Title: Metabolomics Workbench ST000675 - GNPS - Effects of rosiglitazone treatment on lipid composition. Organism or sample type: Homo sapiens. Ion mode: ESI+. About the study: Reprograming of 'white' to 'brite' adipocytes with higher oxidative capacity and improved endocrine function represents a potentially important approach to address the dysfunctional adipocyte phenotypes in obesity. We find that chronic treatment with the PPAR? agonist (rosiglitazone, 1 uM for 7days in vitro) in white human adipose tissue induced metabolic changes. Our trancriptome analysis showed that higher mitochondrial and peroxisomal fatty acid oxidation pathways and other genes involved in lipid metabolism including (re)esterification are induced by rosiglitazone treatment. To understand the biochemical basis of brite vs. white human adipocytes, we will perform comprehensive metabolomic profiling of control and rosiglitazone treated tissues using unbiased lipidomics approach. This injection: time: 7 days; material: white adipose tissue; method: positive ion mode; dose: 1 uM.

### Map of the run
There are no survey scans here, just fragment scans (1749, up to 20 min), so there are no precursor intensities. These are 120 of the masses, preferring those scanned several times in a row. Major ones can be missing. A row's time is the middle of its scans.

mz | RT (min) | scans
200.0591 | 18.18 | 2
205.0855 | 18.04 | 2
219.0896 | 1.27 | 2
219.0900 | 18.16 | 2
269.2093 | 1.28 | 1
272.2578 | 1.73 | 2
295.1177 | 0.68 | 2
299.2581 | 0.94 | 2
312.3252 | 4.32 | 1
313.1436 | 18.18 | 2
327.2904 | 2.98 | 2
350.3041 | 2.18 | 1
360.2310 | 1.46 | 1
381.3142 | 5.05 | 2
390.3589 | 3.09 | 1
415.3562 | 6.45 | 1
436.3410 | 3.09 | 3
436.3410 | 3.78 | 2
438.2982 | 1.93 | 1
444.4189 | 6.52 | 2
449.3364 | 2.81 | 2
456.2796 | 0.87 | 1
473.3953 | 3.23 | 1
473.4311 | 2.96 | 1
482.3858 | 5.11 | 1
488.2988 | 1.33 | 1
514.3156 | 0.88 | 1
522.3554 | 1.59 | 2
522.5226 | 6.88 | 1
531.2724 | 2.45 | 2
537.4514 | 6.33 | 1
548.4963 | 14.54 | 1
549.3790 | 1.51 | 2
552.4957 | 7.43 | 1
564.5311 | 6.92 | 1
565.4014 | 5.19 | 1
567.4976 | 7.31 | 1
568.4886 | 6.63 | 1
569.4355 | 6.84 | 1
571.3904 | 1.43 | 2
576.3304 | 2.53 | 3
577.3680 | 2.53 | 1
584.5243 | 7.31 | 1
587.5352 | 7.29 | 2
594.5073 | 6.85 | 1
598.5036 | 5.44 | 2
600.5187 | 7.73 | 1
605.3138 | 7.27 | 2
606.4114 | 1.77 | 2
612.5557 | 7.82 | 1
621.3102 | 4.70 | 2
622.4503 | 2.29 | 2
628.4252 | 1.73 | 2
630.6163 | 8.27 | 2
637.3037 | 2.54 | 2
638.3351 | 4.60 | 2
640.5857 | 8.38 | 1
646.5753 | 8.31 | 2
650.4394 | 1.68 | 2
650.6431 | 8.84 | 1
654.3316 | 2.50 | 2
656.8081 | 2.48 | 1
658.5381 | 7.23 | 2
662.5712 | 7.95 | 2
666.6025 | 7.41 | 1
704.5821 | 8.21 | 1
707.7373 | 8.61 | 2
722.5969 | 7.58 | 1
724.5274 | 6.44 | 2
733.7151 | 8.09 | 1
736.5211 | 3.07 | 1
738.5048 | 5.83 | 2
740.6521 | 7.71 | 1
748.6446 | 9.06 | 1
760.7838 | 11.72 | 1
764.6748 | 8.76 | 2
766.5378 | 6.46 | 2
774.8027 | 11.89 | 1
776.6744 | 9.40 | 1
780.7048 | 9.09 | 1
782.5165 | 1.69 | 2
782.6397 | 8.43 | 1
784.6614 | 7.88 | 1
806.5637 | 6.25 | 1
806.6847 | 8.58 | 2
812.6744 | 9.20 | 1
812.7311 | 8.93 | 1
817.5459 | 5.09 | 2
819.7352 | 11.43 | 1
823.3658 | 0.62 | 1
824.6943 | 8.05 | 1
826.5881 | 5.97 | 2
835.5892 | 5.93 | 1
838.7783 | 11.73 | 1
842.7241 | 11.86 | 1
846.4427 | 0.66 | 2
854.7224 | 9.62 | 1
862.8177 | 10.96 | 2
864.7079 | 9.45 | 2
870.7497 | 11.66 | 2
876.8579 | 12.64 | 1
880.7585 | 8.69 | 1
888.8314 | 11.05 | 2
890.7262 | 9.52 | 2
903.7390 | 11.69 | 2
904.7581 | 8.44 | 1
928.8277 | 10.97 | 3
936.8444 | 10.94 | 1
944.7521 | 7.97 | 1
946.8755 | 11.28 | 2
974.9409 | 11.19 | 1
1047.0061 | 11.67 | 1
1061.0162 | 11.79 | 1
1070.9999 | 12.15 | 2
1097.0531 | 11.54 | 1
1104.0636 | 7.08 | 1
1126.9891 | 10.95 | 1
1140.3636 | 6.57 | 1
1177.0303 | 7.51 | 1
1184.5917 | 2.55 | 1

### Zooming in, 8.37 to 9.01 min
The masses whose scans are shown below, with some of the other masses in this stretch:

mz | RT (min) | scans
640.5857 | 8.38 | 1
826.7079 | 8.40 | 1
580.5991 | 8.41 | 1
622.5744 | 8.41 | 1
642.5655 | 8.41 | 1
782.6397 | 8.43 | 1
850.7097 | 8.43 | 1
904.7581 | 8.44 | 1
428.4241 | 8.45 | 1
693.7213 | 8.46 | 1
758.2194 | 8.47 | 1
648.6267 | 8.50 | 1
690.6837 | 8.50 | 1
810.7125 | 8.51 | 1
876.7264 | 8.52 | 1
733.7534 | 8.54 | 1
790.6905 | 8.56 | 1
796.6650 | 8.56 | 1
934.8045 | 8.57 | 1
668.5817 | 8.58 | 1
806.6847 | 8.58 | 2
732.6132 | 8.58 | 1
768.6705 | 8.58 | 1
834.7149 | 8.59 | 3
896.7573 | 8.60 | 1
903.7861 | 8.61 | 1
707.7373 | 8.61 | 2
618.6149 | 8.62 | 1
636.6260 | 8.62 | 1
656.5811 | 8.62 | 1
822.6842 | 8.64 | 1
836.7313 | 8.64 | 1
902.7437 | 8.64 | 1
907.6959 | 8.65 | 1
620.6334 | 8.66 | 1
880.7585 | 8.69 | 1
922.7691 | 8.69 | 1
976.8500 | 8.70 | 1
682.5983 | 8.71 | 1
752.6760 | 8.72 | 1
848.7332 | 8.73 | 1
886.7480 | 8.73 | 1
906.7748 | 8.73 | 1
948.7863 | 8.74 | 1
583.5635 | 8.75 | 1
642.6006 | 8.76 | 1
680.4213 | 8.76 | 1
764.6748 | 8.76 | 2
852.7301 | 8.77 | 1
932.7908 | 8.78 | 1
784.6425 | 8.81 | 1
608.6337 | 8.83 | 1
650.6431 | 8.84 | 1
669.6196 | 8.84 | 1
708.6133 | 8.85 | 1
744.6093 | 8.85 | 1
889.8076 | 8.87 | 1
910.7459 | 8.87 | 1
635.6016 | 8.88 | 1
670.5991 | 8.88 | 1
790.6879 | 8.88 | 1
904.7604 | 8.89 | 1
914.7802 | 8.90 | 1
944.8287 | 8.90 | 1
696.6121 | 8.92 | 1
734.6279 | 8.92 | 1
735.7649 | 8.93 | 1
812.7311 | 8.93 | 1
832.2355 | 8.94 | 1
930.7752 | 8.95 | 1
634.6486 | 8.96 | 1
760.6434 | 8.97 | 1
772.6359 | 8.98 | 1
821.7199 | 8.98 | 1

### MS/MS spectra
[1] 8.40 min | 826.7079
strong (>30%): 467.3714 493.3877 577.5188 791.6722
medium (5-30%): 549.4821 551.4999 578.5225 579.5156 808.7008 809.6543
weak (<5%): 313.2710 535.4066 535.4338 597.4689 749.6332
Ion formula probably C49H96NO8+. A better scan would help confirm this. Estimated probability 0.69.
Peak formulas, by exact mass: m/z 467.3714 C28H51O5+; m/z 551.4999 C35H67O4+; m/z 577.5188 C37H69O4+; m/z 749.6332 C46H85O7+; m/z 791.6722 C49H91O7+ loss of H2O + NH3; m/z 808.7008 C49H94NO7+ loss of H2O

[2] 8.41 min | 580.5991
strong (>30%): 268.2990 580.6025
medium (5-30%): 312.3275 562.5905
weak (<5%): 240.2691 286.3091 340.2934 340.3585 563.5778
C38H78NO2+; most likely C38H77NO2 as [M+H]+. No structure assigned. Estimated probability 0.99.
Peak formulas, by exact mass: m/z 240.2691 C16H34N+; m/z 268.2990 C18H38N+; m/z 286.3091 C18H40NO+; m/z 312.3275 C20H42NO+; m/z 562.5905 C38H76NO+ loss of H2O; m/z 563.5778 C38H75O2+ loss of NH3; m/z 580.6025 precursor
Candidates for C38H77NO2 [M+H]+, with the chance of each: N-[(2S,3R)-3-hydroxyoctadecan-2-yl]icosanamide, CCCCCCCCCCCCCCCCCCCC(=O)NC(C)C(O)CCCCCCCCCCCCCCC (29%); N-(1-hydroxyoctadecan-2-yl)icosanamide, CCCCCCCCCCCCCCCCCCCC(=O)NC(CO)CCCCCCCCCCCCCCCC (10%); other (61%)

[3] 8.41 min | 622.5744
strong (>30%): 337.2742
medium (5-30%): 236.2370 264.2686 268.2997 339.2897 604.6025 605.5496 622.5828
Ion formula probably C39H76NO4+.
Peak formulas, by exact mass: m/z 236.2370 C16H30N+; m/z 264.2686 C18H34N+; m/z 268.2997 C18H38N+; m/z 337.2742 C21H37O3+; m/z 339.2897 C21H39O3+; m/z 605.5496 C39H73O4+ loss of NH3; m/z 622.5828 precursor

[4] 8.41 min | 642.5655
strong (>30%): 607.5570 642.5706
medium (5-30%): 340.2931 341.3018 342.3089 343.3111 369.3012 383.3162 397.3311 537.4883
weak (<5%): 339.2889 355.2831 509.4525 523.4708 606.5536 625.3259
Ion formula probably C38H76NO6+. Estimated probability 0.87.
Peak formulas, by exact mass: m/z 339.2889 C21H39O3+; m/z 355.2831 C21H39O4+; m/z 369.3012 C22H41O4+; m/z 383.3162 C23H43O4+; m/z 397.3311 C24H45O4+; m/z 523.4708 C33H63O4+; m/z 537.4883 C34H65O4+; m/z 642.5706 precursor

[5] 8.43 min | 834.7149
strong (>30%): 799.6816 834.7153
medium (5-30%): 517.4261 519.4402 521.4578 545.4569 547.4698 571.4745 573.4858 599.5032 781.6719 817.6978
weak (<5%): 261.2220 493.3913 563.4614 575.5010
Ion formula probably C51H96NO7+.
Peak formulas, by exact mass: m/z 493.3913 C30H53O5+; m/z 517.4261 C33H57O4+; m/z 519.4402 C33H59O4+; m/z 521.4578 C33H61O4+; m/z 545.4569 C35H61O4+; m/z 547.4698 C35H63O4+; m/z 573.4858 C37H65O4+; m/z 575.5010 C37H67O4+; m/z 781.6719 C51H89O5+ loss of 2 H2O + NH3; m/z 799.6816 C51H91O6+ loss of H2O + NH3; m/z 834.7153 precursor

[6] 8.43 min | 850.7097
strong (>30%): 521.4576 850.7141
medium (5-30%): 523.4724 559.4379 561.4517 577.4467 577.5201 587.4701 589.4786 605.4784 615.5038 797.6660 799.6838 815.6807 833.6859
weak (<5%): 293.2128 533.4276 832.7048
Composition C51H96NO8+; not identified further. Estimated probability 0.96. Likely class: Glycerolipids.
Peak formulas, by exact mass: m/z 293.2128 C18H29O3+; m/z 521.4576 C33H61O4+; m/z 523.4724 C33H63O4+; m/z 561.4517 C35H61O5+; m/z 577.4467 C35H61O6+; m/z 577.5201 C37H69O4+; m/z 589.4786 C37H65O5+; m/z 605.4784 C37H65O6+; m/z 797.6660 C51H89O6+ loss of 2 H2O + NH3; m/z 815.6807 C51H91O7+ loss of H2O + NH3; m/z 832.7048 C51H94NO7+ loss of H2O; m/z 833.6859 C51H93O8+ loss of NH3; m/z 850.7141 precursor

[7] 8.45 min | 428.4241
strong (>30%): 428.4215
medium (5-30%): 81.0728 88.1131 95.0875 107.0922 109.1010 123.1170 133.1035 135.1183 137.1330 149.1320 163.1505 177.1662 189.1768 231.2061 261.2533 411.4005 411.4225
Ion formula probably C30H54N+.

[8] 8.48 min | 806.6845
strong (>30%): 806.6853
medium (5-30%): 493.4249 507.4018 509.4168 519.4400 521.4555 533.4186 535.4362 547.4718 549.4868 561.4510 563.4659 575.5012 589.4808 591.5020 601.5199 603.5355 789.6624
Ion formula probably C49H92NO7+.
Peak formulas, by exact mass: m/z 493.4249 C31H57O4+; m/z 507.4018 C31H55O5+; m/z 509.4168 C31H57O5+; m/z 519.4400 C33H59O4+; m/z 521.4555 C33H61O4+; m/z 533.4186 C33H57O5+; m/z 535.4362 C33H59O5+; m/z 547.4718 C35H63O4+; m/z 549.4868 C35H65O4+; m/z 561.4510 C35H61O5+; m/z 563.4659 C35H63O5+; m/z 575.5012 C37H67O4+; m/z 589.4808 C37H65O5+; m/z 591.5020 C37H67O5+; m/z 601.5199 C39H69O4+; m/z 603.5355 C39H71O4+; m/z 789.6624 C49H89O7+ loss of NH3; m/z 806.6853 precursor

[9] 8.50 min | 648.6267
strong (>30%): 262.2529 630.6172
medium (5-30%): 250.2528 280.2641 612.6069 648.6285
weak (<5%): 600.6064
Composition C42H82NO3+; not identified further. Estimated probability 1.00. Likely class: Sphingolipids.
Peak formulas, by exact mass: m/z 250.2528 C17H32N+; m/z 262.2529 C18H32N+; m/z 280.2641 C18H34NO+; m/z 612.6069 C42H78NO+ loss of 2 H2O; m/z 630.6172 C42H80NO2+ loss of H2O; m/z 648.6285 precursor

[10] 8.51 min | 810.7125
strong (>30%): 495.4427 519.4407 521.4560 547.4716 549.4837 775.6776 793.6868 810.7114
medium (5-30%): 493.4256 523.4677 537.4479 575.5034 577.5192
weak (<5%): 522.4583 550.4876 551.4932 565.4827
Ion formula probably C49H96NO7+.
Peak formulas, by exact mass: m/z 493.4256 C31H57O4+; m/z 495.4427 C31H59O4+; m/z 521.4560 C33H61O4+; m/z 537.4479 C33H61O5+; m/z 549.4837 C35H65O4+; m/z 577.5192 C37H69O4+; m/z 775.6776 C49H91O6+ loss of H2O + NH3; m/z 793.6868 C49H93O7+ loss of NH3; m/z 810.7114 precursor

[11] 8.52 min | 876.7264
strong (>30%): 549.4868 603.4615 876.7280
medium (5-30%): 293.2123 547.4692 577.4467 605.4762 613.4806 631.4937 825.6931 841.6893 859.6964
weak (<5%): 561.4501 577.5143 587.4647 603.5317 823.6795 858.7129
[M+NH4]+ of C53H94O8. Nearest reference: TG 50:4;O2; the fit is partial. Class: triacylglycerol.
Peak formulas, by exact mass: m/z 293.2123 C18H29O3+; m/z 549.4868 C35H65O4+; m/z 577.4467 C35H61O6+; m/z 603.4615 C37H63O6+; m/z 605.4762 C37H65O6+; m/z 631.4937 C39H67O6+; m/z 859.6964 C53H95O8+ loss of NH3; m/z 876.7280 precursor

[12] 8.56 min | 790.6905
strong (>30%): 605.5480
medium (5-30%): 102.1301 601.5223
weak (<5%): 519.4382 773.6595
Ion formula probably C49H92NO6+.
Peak formulas, by exact mass: m/z 601.5223 C39H69O4+; m/z 605.5480 C39H73O4+

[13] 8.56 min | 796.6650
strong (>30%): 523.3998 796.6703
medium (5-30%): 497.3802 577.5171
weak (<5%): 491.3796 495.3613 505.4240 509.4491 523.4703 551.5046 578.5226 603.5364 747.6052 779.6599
C47H90NO8+; most likely C47H86O8 as [M+NH4]+. No structure assigned. Estimated probability 0.95. Likely class: Glycerolipids.
Peak formulas, by exact mass: m/z 497.3802 C29H53O6+; m/z 523.3998 C31H55O6+; m/z 523.4703 C33H63O4+; m/z 577.5171 C37H69O4+; m/z 603.5364 C39H71O4+; m/z 796.6703 precursor
Candidates for C47H86O8 [M+NH4]+, with the chance of each: CCCCCCCCC=CCCCCCCCC(=O)OCC(COC(=O)CCCCCCCCCCCCCCC)OC(=O)CCCCCCCC(=O)OC (in silico) (10%); CCCCCCCCC=CCCCCCCCC(=O)OC(COC(=O)CCCCCCCCCCCCCCC)COC(=O)CCCCCCCC(=O)OC (in silico) (8%); other (82%)

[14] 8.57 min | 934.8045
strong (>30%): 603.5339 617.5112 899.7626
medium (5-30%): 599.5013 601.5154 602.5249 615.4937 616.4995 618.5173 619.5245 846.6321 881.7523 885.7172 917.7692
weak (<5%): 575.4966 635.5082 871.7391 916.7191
Ion formula probably C57H108NO8+.
Peak formulas, by exact mass: m/z 601.5154 C39H69O4+; m/z 603.5339 C39H71O4+; m/z 617.5112 C39H69O5+; m/z 871.7391 C55H99O7+

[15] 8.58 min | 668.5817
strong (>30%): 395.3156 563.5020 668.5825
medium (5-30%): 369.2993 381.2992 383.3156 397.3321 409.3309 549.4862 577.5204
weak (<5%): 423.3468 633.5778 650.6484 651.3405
Ion formula probably C40H78NO6+.
Peak formulas, by exact mass: m/z 369.2993 C22H41O4+; m/z 381.2992 C23H41O4+; m/z 383.3156 C23H43O4+; m/z 395.3156 C24H43O4+; m/z 397.3321 C24H45O4+; m/z 409.3309 C25H45O4+; m/z 423.3468 C26H47O4+; m/z 549.4862 C35H65O4+; m/z 563.5020 C36H67O4+; m/z 577.5204 C37H69O4+ loss of C3H9NO2; m/z 668.5825 precursor

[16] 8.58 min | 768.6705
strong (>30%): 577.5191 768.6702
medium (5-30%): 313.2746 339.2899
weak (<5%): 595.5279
Ion formula probably C46H90NO7+.
Peak formulas, by exact mass: m/z 313.2746 C19H37O3+; m/z 339.2899 C21H39O3+; m/z 577.5191 C37H69O4+; m/z 595.5279 C37H71O5+; m/z 768.6702 precursor

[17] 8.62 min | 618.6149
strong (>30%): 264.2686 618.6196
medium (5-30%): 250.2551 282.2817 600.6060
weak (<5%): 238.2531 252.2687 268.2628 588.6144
Composition C41H80NO2+; not identified further. Estimated probability 1.00.
Peak formulas, by exact mass: m/z 252.2687 C17H34N+; m/z 264.2686 C18H34N+; m/z 268.2628 C17H34NO+; m/z 600.6060 C41H78NO+ loss of H2O; m/z 618.6196 precursor

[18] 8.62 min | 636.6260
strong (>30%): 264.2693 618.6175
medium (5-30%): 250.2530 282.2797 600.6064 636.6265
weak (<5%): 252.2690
Cer 18:1;O2/23:0, C41H81NO3, [M+H]+; ceramide by its class-specific fragments.
Peak formulas, by exact mass: m/z 250.2530 C17H32N+; m/z 264.2693 C18H34N+; m/z 282.2797 C18H36NO+; m/z 600.6064 C41H78NO+ loss of 2 H2O; m/z 618.6175 C41H80NO2+ loss of H2O; m/z 636.6265 precursor

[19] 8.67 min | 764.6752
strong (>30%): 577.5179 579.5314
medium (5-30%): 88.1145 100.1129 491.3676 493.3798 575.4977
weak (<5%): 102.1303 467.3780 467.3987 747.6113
Ion formula probably C47H90NO6+. Estimated probability 0.83.
Peak formulas, by exact mass: m/z 577.5179 C37H69O4+; m/z 579.5314 C37H71O4+

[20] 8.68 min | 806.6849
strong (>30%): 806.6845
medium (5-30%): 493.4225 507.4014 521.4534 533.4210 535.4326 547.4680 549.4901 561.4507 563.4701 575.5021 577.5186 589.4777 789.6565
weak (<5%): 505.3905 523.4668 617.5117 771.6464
Ion formula probably C49H92NO7+.
Peak formulas, by exact mass: m/z 493.4225 C31H57O4+; m/z 505.3905 C31H53O5+; m/z 507.4014 C31H55O5+; m/z 521.4534 C33H61O4+; m/z 533.4210 C33H57O5+; m/z 535.4326 C33H59O5+; m/z 547.4680 C35H63O4+; m/z 549.4901 C35H65O4+; m/z 561.4507 C35H61O5+; m/z 563.4701 C35H63O5+; m/z 575.5021 C37H67O4+; m/z 577.5186 C37H69O4+; m/z 617.5117 C39H69O5+; m/z 771.6464 C49H87O6+ loss of H2O + NH3; m/z 789.6565 C49H89O7+ loss of NH3; m/z 806.6845 precursor

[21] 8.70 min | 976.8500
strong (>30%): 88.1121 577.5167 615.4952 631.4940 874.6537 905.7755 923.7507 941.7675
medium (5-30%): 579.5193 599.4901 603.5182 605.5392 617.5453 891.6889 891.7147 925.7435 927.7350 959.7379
Fragments with one fitting formula: 88.1121 C5H14N+.

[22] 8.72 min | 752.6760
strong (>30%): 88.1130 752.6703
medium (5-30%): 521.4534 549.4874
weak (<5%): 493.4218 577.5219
Composition C46H90NO6+; not identified further. Estimated probability 0.91. Likely class: Glycerolipids.
Peak formulas, by exact mass: m/z 493.4218 C31H57O4+; m/z 521.4534 C33H61O4+; m/z 549.4874 C35H65O4+; m/z 752.6703 precursor

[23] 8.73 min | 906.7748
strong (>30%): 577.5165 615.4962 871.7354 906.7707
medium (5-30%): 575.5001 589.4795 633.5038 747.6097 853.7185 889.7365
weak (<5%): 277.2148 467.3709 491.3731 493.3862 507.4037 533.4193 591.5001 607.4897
Composition C55H104NO8+; not identified further. Estimated probability 0.98.
Peak formulas, by exact mass: m/z 277.2148 C18H29O2+; m/z 467.3709 C28H51O5+; m/z 491.3731 C30H51O5+; m/z 507.4037 C31H55O5+; m/z 533.4193 C33H57O5+; m/z 575.5001 C37H67O4+; m/z 577.5165 C37H69O4+; m/z 589.4795 C37H65O5+; m/z 591.5001 C37H67O5+; m/z 607.4897 C37H67O6+; m/z 747.6097 C46H83O7+; m/z 871.7354 C55H99O7+ loss of H2O + NH3; m/z 906.7707 precursor

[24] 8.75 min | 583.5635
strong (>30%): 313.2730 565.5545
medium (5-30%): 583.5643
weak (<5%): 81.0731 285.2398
Composition C37H75O4+; not identified further. Estimated probability 1.00. Likely class: Glycerolipids.
Peak formulas, by exact mass: m/z 313.2730 C19H37O3+; m/z 565.5545 C37H73O3+ loss of H2O; m/z 583.5643 precursor

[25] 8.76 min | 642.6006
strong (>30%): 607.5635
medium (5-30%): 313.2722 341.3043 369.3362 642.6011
diacylglycerol; DG 36:0; C39H76O5; [M+NH4]+.
Peak formulas, by exact mass: m/z 313.2722 C19H37O3+; m/z 341.3043 C21H41O3+; m/z 369.3362 C23H45O3+; m/z 607.5635 C39H75O4+ loss of H2O + NH3; m/z 642.6011 precursor

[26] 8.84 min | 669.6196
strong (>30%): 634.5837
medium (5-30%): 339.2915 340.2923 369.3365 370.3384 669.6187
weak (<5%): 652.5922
Ion formula probably C41H82NO5+. The selected precursor is its M+1 isotope peak.

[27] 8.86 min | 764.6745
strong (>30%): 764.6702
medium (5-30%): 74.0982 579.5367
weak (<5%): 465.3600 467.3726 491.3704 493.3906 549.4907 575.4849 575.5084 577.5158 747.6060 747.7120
C47H90NO6+; most likely C47H86O6 as [M+NH4]+. No structure assigned. A better scan would help confirm this. Estimated probability 0.71.
Peak formulas, by exact mass: m/z 467.3726 C28H51O5+; m/z 493.3906 C30H53O5+; m/z 549.4907 C35H65O4+; m/z 577.5158 C37H69O4+; m/z 579.5367 C37H71O4+; m/z 764.6702 precursor

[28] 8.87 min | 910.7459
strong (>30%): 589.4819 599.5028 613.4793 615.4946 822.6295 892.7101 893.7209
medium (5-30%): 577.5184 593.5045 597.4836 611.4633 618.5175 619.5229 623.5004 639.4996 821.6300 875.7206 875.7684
Composition C55H101NNaO7+; not identified further. Another ion of the same compound would help confirm this. Estimated probability 0.97.
Peak formulas, by exact mass: m/z 611.4633 C37H64NaO5+; m/z 619.5229 C37H72NaO5+; m/z 623.5004 C39H68NaO4+; m/z 639.4996 C39H68NaO5+; m/z 893.7209 C55H98NaO7+ loss of NH3

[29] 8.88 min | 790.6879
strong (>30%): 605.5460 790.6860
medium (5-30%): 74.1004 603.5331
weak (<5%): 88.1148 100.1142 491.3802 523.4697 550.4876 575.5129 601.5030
Ion formula probably C49H92NO6+.
Peak formulas, by exact mass: m/z 603.5331 C39H71O4+; m/z 605.5460 C39H73O4+; m/z 790.6860 precursor

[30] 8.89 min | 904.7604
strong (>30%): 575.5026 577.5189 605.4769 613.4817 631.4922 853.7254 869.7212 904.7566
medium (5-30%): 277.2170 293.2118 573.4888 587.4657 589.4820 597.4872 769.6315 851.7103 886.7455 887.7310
Composition C55H102NO8+; not identified further. Estimated probability 0.99. Likely class: Glycerolipids.
Peak formulas, by exact mass: m/z 277.2170 C18H29O2+; m/z 293.2118 C18H29O3+; m/z 573.4888 C37H65O4+; m/z 575.5026 C37H67O4+; m/z 577.5189 C37H69O4+; m/z 587.4657 C37H63O5+; m/z 589.4820 C37H65O5+; m/z 605.4769 C37H65O6+; m/z 631.4922 C39H67O6+; m/z 851.7103 C55H95O6+ loss of 2 H2O + NH3; m/z 869.7212 C55H97O7+ loss of H2O + NH3; m/z 886.7455 C55H100NO7+ loss of H2O; m/z 887.7310 C55H99O8+ loss of NH3; m/z 904.7566 precursor

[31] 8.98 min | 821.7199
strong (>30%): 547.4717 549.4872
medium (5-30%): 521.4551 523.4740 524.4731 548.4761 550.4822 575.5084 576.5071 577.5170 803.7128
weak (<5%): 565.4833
Composition C51H97O7+; not identified further. Estimated probability 0.94. Likely class: Glycerolipids.
Peak formulas, by exact mass: m/z 521.4551 C33H61O4+; m/z 523.4740 C33H63O4+; m/z 547.4717 C35H63O4+; m/z 549.4872 C35H65O4+; m/z 565.4833 C35H65O5+; m/z 577.5170 C37H69O4+; m/z 803.7128 C51H95O6+ loss of H2O

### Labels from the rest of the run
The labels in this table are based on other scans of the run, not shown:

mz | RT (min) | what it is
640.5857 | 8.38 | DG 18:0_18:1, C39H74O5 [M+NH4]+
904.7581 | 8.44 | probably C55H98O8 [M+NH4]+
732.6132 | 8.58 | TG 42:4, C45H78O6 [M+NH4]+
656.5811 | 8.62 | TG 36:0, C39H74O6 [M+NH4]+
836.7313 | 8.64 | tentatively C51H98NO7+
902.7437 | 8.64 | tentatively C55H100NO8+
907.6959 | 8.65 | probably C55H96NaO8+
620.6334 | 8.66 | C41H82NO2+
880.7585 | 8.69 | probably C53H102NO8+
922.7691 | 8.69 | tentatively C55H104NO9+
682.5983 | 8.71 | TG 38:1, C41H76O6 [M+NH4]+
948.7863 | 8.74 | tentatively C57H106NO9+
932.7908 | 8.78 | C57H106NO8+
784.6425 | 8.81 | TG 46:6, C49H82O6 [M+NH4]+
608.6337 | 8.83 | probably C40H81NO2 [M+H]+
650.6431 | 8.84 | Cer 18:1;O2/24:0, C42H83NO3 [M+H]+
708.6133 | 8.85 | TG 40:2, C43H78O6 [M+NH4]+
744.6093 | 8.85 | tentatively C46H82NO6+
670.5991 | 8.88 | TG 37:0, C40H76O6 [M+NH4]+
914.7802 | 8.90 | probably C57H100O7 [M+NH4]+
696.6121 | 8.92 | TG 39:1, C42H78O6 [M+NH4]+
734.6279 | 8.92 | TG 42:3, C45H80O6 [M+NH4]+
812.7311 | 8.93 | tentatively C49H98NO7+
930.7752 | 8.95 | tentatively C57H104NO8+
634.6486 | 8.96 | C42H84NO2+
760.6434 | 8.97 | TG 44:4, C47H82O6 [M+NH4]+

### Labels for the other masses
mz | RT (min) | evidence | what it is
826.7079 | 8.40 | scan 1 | tentatively C49H96NO8+
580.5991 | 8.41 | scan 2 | probably C38H77NO2 [M+H]+
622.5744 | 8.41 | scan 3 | tentatively C39H76NO4+
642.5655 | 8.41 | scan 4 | tentatively C38H76NO6+
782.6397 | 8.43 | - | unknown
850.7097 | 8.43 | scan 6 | C51H96NO8+
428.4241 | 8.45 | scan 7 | tentatively C30H54N+
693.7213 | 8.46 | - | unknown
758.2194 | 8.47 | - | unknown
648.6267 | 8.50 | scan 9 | C42H82NO3+
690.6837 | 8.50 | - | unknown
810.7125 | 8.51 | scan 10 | tentatively C49H96NO7+
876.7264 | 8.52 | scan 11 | tentatively TG 50:4;O2 or an isomer, C53H94O8 [M+NH4]+
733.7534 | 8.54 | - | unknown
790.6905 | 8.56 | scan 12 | tentatively C49H92NO6+
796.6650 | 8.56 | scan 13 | probably C47H86O8 [M+NH4]+
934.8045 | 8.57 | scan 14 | tentatively C57H108NO8+
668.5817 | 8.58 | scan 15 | tentatively C40H78NO6+
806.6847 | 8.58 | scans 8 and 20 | tentatively C49H92NO7+
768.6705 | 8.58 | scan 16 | tentatively C46H90NO7+
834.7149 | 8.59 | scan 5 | tentatively C51H96NO7+
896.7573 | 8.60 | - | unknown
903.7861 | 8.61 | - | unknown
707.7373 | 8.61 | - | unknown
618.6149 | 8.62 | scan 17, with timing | probably [M+H-H2O]+ of the molecule that gives 636.6260 (Cer 18:1;O2/23:0)
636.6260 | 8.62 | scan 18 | Cer 18:1;O2/23:0, C41H81NO3 [M+H]+
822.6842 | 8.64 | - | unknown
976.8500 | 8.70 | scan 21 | unknown
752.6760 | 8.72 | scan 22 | C46H90NO6+
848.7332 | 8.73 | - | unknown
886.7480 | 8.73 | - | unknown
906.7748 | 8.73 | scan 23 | C55H104NO8+
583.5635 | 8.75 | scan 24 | C37H75O4+
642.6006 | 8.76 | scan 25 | DG 36:0, C39H76O5 [M+NH4]+
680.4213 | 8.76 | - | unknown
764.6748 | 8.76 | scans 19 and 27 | probably C47H86O6 [M+NH4]+
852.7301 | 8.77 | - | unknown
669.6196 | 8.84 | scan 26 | perhaps an isotope peak of C41H82NO5+
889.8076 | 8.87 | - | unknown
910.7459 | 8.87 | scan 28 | probably C55H101NNaO7+
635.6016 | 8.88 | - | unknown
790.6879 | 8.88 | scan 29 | tentatively C49H92NO6+
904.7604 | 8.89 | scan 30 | C55H102NO8+
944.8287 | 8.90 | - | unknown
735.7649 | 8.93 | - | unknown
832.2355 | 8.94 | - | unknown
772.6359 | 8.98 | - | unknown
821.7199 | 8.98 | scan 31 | C51H97O7+

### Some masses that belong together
- At 8.62 min, 2 masses probably come from one molecule, Cer 18:1;O2/23:0 (C41H81NO3): 636.6260 [M+H]+ and 618.6149 [M+H-H2O]+.